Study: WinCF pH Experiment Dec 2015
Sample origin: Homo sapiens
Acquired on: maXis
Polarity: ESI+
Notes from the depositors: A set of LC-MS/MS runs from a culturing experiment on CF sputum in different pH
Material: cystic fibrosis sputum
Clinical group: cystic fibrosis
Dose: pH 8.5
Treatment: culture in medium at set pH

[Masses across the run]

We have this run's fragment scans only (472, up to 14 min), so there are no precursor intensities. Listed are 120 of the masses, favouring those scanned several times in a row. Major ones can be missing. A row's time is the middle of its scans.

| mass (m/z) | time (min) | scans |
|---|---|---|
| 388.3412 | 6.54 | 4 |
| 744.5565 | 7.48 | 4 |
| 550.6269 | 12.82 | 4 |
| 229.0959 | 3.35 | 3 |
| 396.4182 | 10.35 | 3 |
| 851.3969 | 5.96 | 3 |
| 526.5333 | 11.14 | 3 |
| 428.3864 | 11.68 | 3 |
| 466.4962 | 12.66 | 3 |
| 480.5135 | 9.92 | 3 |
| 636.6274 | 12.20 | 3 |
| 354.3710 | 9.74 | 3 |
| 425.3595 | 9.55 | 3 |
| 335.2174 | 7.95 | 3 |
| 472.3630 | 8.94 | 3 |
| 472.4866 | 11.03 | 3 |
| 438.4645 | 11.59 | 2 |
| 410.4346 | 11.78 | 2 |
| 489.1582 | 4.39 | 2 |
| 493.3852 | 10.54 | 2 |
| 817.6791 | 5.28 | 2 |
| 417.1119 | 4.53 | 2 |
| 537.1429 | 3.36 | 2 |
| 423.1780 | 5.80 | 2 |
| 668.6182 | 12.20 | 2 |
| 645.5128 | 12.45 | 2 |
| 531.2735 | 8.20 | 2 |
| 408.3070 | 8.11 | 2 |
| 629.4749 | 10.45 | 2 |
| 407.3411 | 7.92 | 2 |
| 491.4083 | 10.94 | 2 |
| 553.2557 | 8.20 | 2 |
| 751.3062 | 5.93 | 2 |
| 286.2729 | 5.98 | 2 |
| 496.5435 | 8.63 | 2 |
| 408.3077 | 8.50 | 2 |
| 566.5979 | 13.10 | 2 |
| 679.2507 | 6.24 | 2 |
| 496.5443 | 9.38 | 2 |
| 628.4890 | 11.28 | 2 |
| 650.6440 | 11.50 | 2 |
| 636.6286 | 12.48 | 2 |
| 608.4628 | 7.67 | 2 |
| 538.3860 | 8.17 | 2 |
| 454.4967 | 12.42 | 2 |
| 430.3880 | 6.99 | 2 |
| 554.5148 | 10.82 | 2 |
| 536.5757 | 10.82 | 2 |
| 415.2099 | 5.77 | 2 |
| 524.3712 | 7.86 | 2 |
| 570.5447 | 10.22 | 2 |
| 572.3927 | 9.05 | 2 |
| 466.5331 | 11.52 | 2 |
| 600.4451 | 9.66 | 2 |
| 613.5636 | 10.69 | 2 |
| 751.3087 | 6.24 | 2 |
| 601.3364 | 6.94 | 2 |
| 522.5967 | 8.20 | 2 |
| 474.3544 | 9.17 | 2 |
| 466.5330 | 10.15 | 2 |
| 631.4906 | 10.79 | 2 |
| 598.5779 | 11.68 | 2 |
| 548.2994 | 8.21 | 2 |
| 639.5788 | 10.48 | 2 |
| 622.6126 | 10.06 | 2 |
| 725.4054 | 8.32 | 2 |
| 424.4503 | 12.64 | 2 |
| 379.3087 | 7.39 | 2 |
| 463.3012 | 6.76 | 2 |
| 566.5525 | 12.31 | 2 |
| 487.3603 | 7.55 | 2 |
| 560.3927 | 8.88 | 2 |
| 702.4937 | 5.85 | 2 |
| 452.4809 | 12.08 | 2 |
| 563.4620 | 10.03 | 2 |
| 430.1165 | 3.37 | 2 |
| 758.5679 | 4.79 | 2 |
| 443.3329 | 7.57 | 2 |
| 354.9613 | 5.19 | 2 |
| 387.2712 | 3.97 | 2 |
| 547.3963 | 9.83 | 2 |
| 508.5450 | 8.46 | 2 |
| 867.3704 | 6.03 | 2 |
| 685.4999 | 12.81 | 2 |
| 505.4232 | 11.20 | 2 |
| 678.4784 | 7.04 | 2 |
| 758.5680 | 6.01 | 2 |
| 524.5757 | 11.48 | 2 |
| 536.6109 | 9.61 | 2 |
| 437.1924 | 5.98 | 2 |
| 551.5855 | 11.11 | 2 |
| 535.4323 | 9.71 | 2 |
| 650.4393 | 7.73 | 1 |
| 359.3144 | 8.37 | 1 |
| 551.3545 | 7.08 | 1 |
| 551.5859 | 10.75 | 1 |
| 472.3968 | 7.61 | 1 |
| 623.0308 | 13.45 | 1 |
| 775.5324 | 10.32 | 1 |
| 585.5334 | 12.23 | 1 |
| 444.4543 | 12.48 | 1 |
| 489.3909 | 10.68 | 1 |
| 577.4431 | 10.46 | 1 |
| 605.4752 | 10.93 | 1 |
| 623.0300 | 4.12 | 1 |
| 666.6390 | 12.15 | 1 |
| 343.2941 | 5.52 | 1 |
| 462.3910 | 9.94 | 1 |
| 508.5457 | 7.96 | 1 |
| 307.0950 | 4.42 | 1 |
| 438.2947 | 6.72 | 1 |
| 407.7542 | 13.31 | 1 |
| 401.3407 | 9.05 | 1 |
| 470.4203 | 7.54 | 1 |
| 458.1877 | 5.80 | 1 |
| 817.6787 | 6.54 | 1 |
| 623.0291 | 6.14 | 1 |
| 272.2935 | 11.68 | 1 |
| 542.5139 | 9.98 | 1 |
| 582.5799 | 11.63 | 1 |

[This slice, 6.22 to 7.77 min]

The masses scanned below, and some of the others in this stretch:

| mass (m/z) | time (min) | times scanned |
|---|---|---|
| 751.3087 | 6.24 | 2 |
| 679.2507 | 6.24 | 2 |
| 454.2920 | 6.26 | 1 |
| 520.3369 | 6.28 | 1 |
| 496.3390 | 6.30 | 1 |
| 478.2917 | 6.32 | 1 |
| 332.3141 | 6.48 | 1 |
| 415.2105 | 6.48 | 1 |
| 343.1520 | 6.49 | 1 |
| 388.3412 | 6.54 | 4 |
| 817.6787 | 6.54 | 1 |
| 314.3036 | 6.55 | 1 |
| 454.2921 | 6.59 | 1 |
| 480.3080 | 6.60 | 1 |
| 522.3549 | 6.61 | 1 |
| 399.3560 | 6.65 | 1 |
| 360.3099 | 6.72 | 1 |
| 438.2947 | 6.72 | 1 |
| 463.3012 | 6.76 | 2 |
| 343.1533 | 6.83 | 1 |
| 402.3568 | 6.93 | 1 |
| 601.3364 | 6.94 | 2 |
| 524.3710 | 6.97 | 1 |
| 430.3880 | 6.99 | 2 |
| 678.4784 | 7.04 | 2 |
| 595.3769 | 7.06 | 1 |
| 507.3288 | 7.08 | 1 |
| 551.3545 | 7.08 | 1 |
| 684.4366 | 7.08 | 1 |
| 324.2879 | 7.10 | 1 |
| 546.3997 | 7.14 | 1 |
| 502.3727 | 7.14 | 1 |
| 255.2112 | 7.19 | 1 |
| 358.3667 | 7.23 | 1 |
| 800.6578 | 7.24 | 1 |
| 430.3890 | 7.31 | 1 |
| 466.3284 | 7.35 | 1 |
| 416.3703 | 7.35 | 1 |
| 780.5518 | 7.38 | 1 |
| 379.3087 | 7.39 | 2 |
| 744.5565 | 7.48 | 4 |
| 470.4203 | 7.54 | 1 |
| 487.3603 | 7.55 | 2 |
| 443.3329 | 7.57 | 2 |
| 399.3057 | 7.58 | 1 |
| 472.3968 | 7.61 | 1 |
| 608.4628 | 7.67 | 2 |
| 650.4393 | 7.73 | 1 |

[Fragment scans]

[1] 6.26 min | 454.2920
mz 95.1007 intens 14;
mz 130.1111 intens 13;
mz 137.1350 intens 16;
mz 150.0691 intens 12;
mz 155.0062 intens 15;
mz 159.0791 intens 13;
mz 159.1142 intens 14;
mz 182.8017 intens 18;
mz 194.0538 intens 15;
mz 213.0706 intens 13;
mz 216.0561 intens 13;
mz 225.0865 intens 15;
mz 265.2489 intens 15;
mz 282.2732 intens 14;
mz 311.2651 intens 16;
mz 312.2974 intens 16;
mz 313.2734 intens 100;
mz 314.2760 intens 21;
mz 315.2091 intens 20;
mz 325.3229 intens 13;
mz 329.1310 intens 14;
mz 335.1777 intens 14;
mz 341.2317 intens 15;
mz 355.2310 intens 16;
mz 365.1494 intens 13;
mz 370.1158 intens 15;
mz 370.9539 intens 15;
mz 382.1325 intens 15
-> Level 3: LPE 16:0 | C21H44NO7P | [M+H]+.
Assigned peaks: 159.0791 = C11H11O+; 225.0865 = C8H18O5P+; 313.2734 = C19H37O3+

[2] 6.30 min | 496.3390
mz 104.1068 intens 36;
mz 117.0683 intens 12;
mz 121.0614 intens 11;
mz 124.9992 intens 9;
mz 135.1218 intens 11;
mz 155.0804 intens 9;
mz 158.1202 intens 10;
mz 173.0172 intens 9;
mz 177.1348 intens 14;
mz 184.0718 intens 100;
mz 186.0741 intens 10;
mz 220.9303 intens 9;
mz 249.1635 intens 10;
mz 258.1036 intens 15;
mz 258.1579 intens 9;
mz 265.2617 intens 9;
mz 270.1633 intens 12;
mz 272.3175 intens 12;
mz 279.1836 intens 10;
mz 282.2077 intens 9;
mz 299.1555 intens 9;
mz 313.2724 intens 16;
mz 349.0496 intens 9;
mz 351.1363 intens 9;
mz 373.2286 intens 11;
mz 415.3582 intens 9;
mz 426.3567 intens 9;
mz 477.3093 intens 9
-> [M+H]+ of LPC 16:0, C24H50NO7P (rule-based lipid annotation).
Assigned peaks: 104.1068 = C5H14NO+; 117.0683 = C9H9+; 124.9992 = C2H6O4P+; 184.0718 = C5H15NO4P+; 249.1635 = C19H21+; 313.2724 = C19H37O3+

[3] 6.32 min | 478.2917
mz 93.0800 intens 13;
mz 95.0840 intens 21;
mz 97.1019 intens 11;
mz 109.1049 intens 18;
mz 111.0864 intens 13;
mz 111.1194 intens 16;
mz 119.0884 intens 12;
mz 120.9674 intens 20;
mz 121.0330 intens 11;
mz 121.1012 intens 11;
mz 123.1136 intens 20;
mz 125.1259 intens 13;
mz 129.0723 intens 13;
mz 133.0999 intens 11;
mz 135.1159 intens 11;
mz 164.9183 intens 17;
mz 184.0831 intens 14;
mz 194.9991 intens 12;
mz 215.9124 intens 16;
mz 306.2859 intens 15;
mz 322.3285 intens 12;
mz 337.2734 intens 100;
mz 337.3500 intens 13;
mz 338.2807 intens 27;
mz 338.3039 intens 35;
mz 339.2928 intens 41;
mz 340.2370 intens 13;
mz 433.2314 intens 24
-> lysophosphatidylethanolamine; LPE 18:2; C23H44NO7P; [M+H]+.
Assigned peaks: 95.0840 = C7H11+; 97.1019 = C7H13+; 120.9674 = C2H2O4P+; 121.1012 = C9H13+; 133.0999 = C10H13+; 135.1159 = C10H15+; 337.2734 = C21H37O3+; 338.2807 = C17H41NO3P+; 338.3039 = C21H40NO2+; 433.2314 = C21H38O7P+ loss of C2H7N

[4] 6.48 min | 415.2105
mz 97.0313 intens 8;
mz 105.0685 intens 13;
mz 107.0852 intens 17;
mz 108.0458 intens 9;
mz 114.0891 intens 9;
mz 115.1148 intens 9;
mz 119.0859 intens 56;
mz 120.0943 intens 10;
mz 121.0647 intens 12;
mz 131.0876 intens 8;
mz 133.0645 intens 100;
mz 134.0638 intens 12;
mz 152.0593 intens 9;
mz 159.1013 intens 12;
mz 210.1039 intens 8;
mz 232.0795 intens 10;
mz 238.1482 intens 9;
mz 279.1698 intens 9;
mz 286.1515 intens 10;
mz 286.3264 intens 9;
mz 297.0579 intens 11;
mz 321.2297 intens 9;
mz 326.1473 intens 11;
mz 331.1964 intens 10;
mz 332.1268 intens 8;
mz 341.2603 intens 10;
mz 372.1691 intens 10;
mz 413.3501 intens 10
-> Tentative composition C24H31O6+. Estimated probability 0.59.
Ranked candidates for C24H30O6 [M+H]+: 0.13 CCc1ccc(C2OC3COC(c4ccc(CC)cc4)OC3C(C(O)CO)O2)cc1; 0.08 Dimethyldibenzylidene sorbitol, Cc1ccc(C2OC3COC(c4ccc(C)c(C)c4)OC3C(C(O)CO)O2)cc1C; 0.79 none of these
Assigned peaks: 105.0685 = C8H9+; 107.0852 = C8H11+; 119.0859 = C9H11+; 121.0647 = C8H9O+; 133.0645 = C9H9O+; 159.1013 = C8H15O3+

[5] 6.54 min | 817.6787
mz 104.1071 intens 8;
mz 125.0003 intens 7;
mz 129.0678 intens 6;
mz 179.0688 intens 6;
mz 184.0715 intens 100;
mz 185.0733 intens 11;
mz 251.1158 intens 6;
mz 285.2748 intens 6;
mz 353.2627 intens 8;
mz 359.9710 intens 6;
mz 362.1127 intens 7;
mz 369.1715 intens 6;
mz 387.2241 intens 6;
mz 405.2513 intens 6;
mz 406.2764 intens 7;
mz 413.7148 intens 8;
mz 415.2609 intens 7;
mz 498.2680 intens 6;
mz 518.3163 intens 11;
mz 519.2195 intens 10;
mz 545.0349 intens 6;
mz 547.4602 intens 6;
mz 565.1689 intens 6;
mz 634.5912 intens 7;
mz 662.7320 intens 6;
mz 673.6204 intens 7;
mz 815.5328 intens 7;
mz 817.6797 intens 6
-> Tentative composition C46H94N2O7P+. This scan alone may not settle the call. Estimated probability 0.64.
Assigned peaks: 104.1071 = C5H14NO+; 125.0003 = C2H6O4P+; 179.0688 = C10H11O3+; 184.0715 = C5H15NO4P+; 547.4602 = C30H64N2O4P+; 817.6797 = C46H94N2O7P+ (precursor)

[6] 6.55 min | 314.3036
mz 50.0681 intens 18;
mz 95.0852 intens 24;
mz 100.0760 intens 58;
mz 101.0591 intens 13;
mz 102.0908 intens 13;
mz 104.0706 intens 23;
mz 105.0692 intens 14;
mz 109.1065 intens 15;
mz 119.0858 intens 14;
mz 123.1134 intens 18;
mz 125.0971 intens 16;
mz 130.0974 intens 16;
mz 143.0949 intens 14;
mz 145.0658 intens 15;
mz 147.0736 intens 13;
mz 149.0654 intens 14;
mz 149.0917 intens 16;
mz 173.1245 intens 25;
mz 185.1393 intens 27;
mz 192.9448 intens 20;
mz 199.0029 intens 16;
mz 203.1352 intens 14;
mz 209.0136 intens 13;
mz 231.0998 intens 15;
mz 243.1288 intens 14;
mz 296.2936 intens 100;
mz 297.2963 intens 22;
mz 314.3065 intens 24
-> The ion is C19H40NO2+. Some main peaks are unassigned, so the spectrum may be mixed.

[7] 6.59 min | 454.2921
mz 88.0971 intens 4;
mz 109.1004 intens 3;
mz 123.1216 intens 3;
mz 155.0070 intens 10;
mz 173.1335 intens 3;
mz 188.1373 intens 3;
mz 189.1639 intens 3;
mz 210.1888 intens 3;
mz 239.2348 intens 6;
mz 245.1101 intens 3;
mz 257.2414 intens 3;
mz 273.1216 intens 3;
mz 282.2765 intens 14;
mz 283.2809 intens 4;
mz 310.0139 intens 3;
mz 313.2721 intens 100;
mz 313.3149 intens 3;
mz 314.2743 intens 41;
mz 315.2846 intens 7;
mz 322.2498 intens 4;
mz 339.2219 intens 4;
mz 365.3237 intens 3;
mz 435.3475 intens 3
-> Lipid: LPE 16:0 (C21H44NO7P, [M+H]+).
Assigned peaks: 239.2348 = C16H31O+; 282.2765 = C18H36NO+; 313.2721 = C19H37O3+

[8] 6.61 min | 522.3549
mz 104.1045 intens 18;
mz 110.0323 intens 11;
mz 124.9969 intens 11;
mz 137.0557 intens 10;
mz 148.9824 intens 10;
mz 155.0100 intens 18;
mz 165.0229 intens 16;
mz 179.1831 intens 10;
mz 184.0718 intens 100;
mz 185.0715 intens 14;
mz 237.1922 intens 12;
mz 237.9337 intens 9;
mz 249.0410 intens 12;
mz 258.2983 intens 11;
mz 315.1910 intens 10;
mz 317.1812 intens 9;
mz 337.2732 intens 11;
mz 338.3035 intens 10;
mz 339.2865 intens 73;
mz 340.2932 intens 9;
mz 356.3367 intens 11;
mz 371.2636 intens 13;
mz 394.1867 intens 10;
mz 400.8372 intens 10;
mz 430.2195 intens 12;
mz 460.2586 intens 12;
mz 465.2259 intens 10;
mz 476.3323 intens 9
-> Tentative composition C26H53NO7P+. Estimated probability 0.52. Class: Glycerophospholipids.
Assigned peaks: 155.0100 = C3H8O5P+; 184.0718 = C5H15NO4P+; 315.1910 = C13H32O6P+; 337.2732 = C21H37O3+; 338.3035 = C21H40NO2+; 339.2865 = C21H39O3+

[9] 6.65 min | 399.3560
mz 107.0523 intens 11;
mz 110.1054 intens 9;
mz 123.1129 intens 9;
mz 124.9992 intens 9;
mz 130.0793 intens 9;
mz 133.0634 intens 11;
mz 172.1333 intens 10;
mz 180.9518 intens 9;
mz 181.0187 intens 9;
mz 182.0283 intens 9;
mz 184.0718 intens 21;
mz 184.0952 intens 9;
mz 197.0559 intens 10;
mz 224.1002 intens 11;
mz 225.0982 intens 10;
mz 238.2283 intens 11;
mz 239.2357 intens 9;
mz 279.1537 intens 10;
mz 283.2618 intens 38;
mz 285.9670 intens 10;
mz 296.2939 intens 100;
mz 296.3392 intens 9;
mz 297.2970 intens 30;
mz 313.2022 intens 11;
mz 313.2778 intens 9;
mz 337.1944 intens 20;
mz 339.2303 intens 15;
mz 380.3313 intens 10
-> C23H47N2O3+; most likely C23H46N2O3 as [M+H]+. No structure assigned. Estimated probability 0.76. Class: Carboxylic acids and derivatives.
Ranked candidates for C23H46N2O3 [M+H]+: 0.49 pendecamaine, CCCCCCCCCCCCCCCC(=O)NCCC[N+](C)(C)CC(=O)[O-]; 0.51 none of these
Assigned peaks: 133.0634 = C9H9O+; 172.1333 = C9H18NO2+; 184.0952 = C9H14NO3+; 239.2357 = C16H31O+; 283.2618 = C18H35O2+; 296.2939 = C19H38NO+

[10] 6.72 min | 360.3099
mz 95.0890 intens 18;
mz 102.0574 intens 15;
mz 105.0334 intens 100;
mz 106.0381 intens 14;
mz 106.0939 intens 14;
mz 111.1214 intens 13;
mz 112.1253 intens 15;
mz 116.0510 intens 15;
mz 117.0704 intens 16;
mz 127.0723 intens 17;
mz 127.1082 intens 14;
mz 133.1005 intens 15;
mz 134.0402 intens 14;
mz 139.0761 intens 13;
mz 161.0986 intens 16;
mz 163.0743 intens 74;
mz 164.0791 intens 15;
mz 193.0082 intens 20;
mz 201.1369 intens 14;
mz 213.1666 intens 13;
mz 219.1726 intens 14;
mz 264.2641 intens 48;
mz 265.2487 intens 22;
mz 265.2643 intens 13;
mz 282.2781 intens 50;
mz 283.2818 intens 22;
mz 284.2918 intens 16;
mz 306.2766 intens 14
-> Tentative composition C20H42NO4+. This ion alone may not settle the call.

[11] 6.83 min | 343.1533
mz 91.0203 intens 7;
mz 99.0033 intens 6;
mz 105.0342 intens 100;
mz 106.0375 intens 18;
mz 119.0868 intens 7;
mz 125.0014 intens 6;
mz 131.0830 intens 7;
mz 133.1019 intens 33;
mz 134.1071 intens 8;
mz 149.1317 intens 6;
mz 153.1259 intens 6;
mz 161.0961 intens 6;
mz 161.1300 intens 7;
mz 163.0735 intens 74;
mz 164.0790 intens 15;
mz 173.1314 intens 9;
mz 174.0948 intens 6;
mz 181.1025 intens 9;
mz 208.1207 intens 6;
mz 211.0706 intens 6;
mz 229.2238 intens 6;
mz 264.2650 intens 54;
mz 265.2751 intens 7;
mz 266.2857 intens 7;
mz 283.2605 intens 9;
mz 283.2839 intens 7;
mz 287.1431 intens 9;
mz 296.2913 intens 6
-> The ion is C20H23O5+. This scan alone may not settle the call. Some main peaks are unassigned, so the spectrum may be mixed.

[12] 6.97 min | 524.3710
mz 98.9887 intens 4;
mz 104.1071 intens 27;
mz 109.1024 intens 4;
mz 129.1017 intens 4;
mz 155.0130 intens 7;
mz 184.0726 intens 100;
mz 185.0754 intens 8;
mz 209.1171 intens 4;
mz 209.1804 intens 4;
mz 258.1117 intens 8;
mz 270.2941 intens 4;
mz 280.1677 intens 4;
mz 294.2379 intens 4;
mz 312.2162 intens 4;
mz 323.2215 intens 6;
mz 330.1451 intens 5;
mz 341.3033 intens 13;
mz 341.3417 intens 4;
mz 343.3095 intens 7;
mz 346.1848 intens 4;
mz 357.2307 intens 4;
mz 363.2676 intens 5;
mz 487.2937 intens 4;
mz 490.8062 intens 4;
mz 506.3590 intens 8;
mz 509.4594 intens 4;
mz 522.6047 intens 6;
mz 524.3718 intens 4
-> lysophosphatidylcholine; LPC 18:0; C26H54NO7P; [M+H]+.
Assigned peaks: 104.1071 = C5H14NO+; 184.0726 = C5H15NO4P+; 209.1171 = C12H17O3+; 341.3033 = C21H41O3+; 506.3590 = C26H53NO6P+ loss of H2O; 524.3718 = C26H55NO7P+ (precursor)

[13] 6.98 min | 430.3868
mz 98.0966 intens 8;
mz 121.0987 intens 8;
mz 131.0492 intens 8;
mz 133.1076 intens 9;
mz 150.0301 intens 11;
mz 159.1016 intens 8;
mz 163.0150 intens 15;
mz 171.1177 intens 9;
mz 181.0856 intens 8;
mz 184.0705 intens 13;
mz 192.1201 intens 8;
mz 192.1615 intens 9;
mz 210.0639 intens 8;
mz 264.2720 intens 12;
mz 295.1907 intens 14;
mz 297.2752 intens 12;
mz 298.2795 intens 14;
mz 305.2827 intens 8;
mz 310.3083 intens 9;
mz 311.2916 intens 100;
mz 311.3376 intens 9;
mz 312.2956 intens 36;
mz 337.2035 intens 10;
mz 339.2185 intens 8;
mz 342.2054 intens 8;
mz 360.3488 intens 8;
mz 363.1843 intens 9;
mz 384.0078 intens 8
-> Tentative composition C25H52NO4+.

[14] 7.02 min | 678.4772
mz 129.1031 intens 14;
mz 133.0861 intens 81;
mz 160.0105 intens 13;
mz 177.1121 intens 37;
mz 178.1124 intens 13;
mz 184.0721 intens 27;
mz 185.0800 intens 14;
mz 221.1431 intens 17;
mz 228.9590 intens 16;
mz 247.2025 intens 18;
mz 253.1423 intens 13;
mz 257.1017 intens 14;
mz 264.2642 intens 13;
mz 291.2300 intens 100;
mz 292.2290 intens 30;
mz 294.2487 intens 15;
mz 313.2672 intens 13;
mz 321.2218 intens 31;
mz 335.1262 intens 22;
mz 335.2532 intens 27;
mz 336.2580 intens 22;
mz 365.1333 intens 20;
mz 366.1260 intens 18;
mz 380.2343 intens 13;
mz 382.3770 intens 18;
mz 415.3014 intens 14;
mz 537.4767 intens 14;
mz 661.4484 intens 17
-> C35H68NO11+; most likely C35H64O11 as [M+NH4]+. No structure assigned. Estimated probability 0.75.
Ranked candidates for C35H64O11 [M+NH4]+: 0.38 CCCCCCCCCc1ccc(OCCOCCOCCOCCOCCOCCOCCOCCOCCOCCO)cc1; 0.08 CCCCCCCCCc1ccccc1OCCOCCOCCOCCOCCOCCOCCOCCOCCOCCO; 0.54 none of these
Assigned peaks: 133.0861 = C6H13O3+; 177.1121 = C8H17O4+; 185.0800 = C9H13O4+; 253.1423 = C14H21O4+; 257.1017 = C12H17O6+; 291.2300 = C19H31O2+; 321.2218 = C23H29O+; 415.3014 = C23H43O6+; 661.4484 = C35H65O11+ loss of NH3

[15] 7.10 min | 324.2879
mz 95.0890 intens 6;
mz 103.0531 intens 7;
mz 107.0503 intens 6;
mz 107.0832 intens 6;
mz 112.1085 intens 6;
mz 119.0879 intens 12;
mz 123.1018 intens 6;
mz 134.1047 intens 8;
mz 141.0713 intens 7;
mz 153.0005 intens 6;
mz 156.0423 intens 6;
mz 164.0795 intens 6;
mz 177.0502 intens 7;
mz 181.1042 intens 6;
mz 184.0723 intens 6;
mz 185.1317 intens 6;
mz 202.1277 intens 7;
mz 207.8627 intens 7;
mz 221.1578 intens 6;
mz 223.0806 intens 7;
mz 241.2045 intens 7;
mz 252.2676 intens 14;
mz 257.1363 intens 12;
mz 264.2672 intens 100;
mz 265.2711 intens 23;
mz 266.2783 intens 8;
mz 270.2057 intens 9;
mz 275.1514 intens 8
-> The ion is C20H38NO2+. Estimated probability 0.98.
Assigned peaks: 103.0531 = C8H7+; 252.2676 = C17H34N+ loss of C3H4O2; 264.2672 = C18H34N+ loss of C2H4O2

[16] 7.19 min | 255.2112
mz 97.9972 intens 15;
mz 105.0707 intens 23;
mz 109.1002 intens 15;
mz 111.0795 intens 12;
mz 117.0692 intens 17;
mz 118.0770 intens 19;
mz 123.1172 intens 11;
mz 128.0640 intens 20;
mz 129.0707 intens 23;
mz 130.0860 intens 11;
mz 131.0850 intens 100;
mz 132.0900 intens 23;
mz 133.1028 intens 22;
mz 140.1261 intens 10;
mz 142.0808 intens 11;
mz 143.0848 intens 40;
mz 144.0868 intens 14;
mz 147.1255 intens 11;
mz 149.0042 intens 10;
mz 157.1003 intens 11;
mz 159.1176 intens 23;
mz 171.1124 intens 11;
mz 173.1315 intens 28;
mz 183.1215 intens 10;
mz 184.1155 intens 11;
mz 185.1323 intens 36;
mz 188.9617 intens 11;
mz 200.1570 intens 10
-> Tentative composition C19H27+. This scan alone may not settle the call.

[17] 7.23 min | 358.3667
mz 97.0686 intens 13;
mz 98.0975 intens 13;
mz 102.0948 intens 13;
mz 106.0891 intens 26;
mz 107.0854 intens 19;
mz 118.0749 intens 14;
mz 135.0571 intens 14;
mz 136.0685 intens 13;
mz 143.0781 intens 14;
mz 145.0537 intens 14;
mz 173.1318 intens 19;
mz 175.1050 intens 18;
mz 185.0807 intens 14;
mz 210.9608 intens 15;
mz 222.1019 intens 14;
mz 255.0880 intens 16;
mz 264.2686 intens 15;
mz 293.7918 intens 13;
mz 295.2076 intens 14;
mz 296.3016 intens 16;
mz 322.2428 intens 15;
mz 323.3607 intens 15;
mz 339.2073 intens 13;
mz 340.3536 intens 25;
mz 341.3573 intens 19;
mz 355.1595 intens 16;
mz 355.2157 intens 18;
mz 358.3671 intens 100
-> Tentative composition C22H48NO2+. Some main peaks are unassigned, so the spectrum may be mixed.

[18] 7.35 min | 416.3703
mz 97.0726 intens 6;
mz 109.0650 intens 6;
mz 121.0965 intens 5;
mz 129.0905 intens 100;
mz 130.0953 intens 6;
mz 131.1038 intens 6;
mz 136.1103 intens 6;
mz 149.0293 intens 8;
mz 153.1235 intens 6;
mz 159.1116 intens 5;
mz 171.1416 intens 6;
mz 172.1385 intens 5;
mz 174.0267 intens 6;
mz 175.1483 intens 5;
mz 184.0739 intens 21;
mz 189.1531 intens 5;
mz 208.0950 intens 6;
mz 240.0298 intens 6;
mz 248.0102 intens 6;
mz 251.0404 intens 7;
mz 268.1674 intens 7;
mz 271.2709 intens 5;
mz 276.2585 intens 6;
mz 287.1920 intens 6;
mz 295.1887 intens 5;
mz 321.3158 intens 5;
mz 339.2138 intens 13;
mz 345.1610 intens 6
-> Tentative composition C24H50NO4+. Estimated probability 0.73. Class: Fatty Acyls.
Ranked candidates for C24H46O4 [M+NH4]+: 0.24 Dilauroyl peroxide, CCCCCCCCCCCC(=O)OOC(=O)CCCCCCCCCCC; 0.76 none of these
Assigned peaks: 109.0650 = C7H9O+; 129.0905 = C7H13O2+; 175.1483 = C13H19+; 321.3158 = C22H41O+

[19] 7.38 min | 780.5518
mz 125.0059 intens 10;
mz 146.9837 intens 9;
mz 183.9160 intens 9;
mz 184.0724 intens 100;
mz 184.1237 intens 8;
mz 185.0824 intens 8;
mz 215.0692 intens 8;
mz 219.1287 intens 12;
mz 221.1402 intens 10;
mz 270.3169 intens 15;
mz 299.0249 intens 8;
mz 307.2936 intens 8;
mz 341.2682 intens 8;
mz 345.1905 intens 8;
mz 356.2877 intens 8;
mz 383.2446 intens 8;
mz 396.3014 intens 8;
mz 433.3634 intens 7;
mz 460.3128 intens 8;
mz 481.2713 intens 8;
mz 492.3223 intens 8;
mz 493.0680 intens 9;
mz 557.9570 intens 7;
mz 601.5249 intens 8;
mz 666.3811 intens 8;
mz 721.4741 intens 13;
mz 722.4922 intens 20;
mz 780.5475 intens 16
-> C44H79NO8P+; most likely C44H78NO8P as [M+H]+. No structure assigned. Estimated probability 0.75. Class: Glycerophospholipids.
Assigned peaks: 146.9837 = C4H4O4P+; 184.0724 = C5H15NO4P+; 215.0692 = C13H11O3+; 341.2682 = C20H37O4+; 433.3634 = C28H49O3+; 481.2713 = C26H42O6P+; 492.3223 = C28H47NO4P+; 721.4741 = C41H70O8P+ loss of C3H9N; 780.5475 = C44H79NO8P+ (precursor)

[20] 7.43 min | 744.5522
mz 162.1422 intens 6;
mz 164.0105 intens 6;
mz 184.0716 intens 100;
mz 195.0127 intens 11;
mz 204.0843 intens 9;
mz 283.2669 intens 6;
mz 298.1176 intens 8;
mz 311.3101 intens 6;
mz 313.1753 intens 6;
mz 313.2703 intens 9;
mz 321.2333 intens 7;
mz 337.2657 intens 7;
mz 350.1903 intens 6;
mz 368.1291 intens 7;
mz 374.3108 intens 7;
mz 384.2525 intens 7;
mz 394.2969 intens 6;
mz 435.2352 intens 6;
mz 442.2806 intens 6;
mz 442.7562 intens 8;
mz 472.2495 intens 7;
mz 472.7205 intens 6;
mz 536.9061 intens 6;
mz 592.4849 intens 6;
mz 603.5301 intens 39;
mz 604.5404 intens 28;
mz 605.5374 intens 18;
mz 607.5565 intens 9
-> The ion is C41H79NO8P+. Estimated probability 0.91. Class: Glycerophospholipids.
Assigned peaks: 164.0105 = C4H7NO4P+; 184.0716 = C5H15NO4P+; 298.1176 = C14H21NO4P+; 313.1753 = C13H30O6P+; 313.2703 = C19H37O3+; 384.2525 = C24H34NO3+; 592.4849 = C36H67NO3P+; 603.5301 = C39H71O4+; 604.5404 = C35H75NO4P+

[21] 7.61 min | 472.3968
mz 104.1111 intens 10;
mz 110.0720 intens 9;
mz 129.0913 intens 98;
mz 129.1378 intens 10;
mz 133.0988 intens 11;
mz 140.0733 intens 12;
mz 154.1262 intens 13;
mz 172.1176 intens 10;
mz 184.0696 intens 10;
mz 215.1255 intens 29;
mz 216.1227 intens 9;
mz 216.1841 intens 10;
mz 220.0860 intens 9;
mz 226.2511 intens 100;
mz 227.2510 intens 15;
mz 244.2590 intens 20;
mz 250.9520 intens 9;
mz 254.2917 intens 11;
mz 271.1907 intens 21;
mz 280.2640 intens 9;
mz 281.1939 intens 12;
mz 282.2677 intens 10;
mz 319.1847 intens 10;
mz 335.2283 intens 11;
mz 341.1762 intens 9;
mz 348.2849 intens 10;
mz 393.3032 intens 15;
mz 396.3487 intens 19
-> Tentative composition C27H54NO5+. Estimated probability 0.60.
Assigned peaks: 129.0913 = C7H13O2+; 215.1255 = C11H19O4+; 216.1227 = C10H18NO4+; 226.2511 = C15H32N+; 271.1907 = C15H27O4+; 280.2640 = C18H34NO+

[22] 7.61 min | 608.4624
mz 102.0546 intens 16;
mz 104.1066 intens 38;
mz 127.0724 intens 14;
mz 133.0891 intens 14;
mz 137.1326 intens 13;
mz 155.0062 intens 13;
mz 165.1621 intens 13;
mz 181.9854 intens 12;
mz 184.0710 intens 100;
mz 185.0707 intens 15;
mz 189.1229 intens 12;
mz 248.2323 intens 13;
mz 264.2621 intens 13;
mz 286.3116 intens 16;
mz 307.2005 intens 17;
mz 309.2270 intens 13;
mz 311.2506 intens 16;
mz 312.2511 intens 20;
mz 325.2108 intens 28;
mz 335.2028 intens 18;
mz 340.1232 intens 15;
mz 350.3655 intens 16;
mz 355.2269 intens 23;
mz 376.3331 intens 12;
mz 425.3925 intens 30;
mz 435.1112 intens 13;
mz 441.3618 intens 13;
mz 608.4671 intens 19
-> lysophosphatidylcholine; LPC 24:0; C32H66NO7P; [M+H]+. Branching and the place of the chain on the backbone are not determined.
Assigned peaks: 102.0546 = C4H8NO2+; 104.1066 = C5H14NO+; 133.0891 = C9H11N+•; 137.1326 = C10H17+; 165.1621 = C12H21+; 181.9854 = C3H5NO6P+; 307.2005 = C15H32O4P+; 312.2511 = C18H34NO3+; 325.2108 = C15H34O5P+; 608.4671 = C32H67NO7P+ (precursor)

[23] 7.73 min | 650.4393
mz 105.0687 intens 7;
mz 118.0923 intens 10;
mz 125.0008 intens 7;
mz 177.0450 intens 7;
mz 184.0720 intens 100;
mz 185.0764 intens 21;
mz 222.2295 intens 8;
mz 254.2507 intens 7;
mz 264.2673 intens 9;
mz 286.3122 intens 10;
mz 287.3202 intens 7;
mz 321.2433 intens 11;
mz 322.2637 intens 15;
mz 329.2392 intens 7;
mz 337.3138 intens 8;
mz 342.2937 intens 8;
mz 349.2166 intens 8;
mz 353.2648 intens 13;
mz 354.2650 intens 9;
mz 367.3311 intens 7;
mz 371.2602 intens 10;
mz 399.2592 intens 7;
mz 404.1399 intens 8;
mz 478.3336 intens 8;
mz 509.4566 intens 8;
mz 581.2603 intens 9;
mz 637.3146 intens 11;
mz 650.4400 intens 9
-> A weak lead: PC 25:1;O, C33H64NO9P, [M+H]+. This scan alone may not settle the call. Estimated probability 0.53.
Assigned peaks: 105.0687 = C8H9+; 184.0720 = C5H15NO4P+; 264.2673 = C18H34N+; 349.2166 = C24H29O2+; 353.2648 = C21H37O4+; 354.2650 = C20H36NO4+; 509.4566 = C32H61O4+; 650.4400 = C33H65NO9P+ (precursor)

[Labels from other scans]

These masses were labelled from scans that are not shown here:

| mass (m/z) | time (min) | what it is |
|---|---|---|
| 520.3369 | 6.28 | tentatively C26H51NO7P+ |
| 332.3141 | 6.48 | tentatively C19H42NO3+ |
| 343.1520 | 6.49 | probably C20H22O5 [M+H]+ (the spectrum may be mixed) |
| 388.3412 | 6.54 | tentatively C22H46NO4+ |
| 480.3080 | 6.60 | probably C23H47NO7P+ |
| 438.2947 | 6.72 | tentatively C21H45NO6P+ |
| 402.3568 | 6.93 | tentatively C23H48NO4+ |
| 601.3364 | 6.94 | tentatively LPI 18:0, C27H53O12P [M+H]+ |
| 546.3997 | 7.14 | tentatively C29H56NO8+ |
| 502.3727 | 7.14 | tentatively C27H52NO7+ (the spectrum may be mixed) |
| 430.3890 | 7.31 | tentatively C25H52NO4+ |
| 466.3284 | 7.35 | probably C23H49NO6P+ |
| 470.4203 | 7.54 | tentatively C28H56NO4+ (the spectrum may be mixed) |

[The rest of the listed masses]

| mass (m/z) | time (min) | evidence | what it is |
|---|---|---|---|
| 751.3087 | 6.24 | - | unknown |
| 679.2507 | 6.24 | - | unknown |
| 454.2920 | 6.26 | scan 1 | LPE 16:0, C21H44NO7P [M+H]+ |
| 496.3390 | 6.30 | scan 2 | LPC 16:0, C24H50NO7P [M+H]+ |
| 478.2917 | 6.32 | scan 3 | LPE 18:2, C23H44NO7P [M+H]+ |
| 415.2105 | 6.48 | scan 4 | tentatively C24H31O6+ |
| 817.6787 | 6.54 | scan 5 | tentatively C46H94N2O7P+ |
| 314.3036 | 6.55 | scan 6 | probably C19H40NO2+ (the spectrum may be mixed) |
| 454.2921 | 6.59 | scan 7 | LPE 16:0, C21H44NO7P [M+H]+ |
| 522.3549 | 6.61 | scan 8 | tentatively C26H53NO7P+ |
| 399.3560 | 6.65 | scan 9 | probably C23H46N2O3 [M+H]+ |
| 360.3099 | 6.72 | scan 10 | tentatively C20H42NO4+ |
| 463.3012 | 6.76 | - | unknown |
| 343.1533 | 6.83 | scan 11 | probably C20H23O5+ (the spectrum may be mixed) |
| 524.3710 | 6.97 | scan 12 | LPC 18:0, C26H54NO7P [M+H]+ |
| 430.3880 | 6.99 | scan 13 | tentatively C25H52NO4+ |
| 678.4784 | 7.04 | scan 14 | probably C35H64O11 [M+NH4]+ |
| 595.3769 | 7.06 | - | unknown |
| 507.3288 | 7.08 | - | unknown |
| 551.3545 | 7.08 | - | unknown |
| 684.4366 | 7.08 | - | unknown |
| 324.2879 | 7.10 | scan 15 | C20H38NO2+ |
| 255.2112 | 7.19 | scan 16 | tentatively C19H27+ |
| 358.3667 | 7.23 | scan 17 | tentatively C22H48NO2+ (the spectrum may be mixed) |
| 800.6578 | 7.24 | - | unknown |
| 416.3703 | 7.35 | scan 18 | tentatively C24H50NO4+ |
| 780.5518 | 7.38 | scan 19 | probably C44H78NO8P [M+H]+ |
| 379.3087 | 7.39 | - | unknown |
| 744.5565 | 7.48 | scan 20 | C41H79NO8P+ |
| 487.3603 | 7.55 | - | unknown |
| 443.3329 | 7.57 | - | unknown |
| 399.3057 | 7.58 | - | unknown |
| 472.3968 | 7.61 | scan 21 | tentatively C27H54NO5+ |
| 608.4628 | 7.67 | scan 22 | LPC 24:0, C32H66NO7P [M+H]+ |
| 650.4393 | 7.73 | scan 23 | tentatively PC 25:1;O, C33H64NO9P [M+H]+ |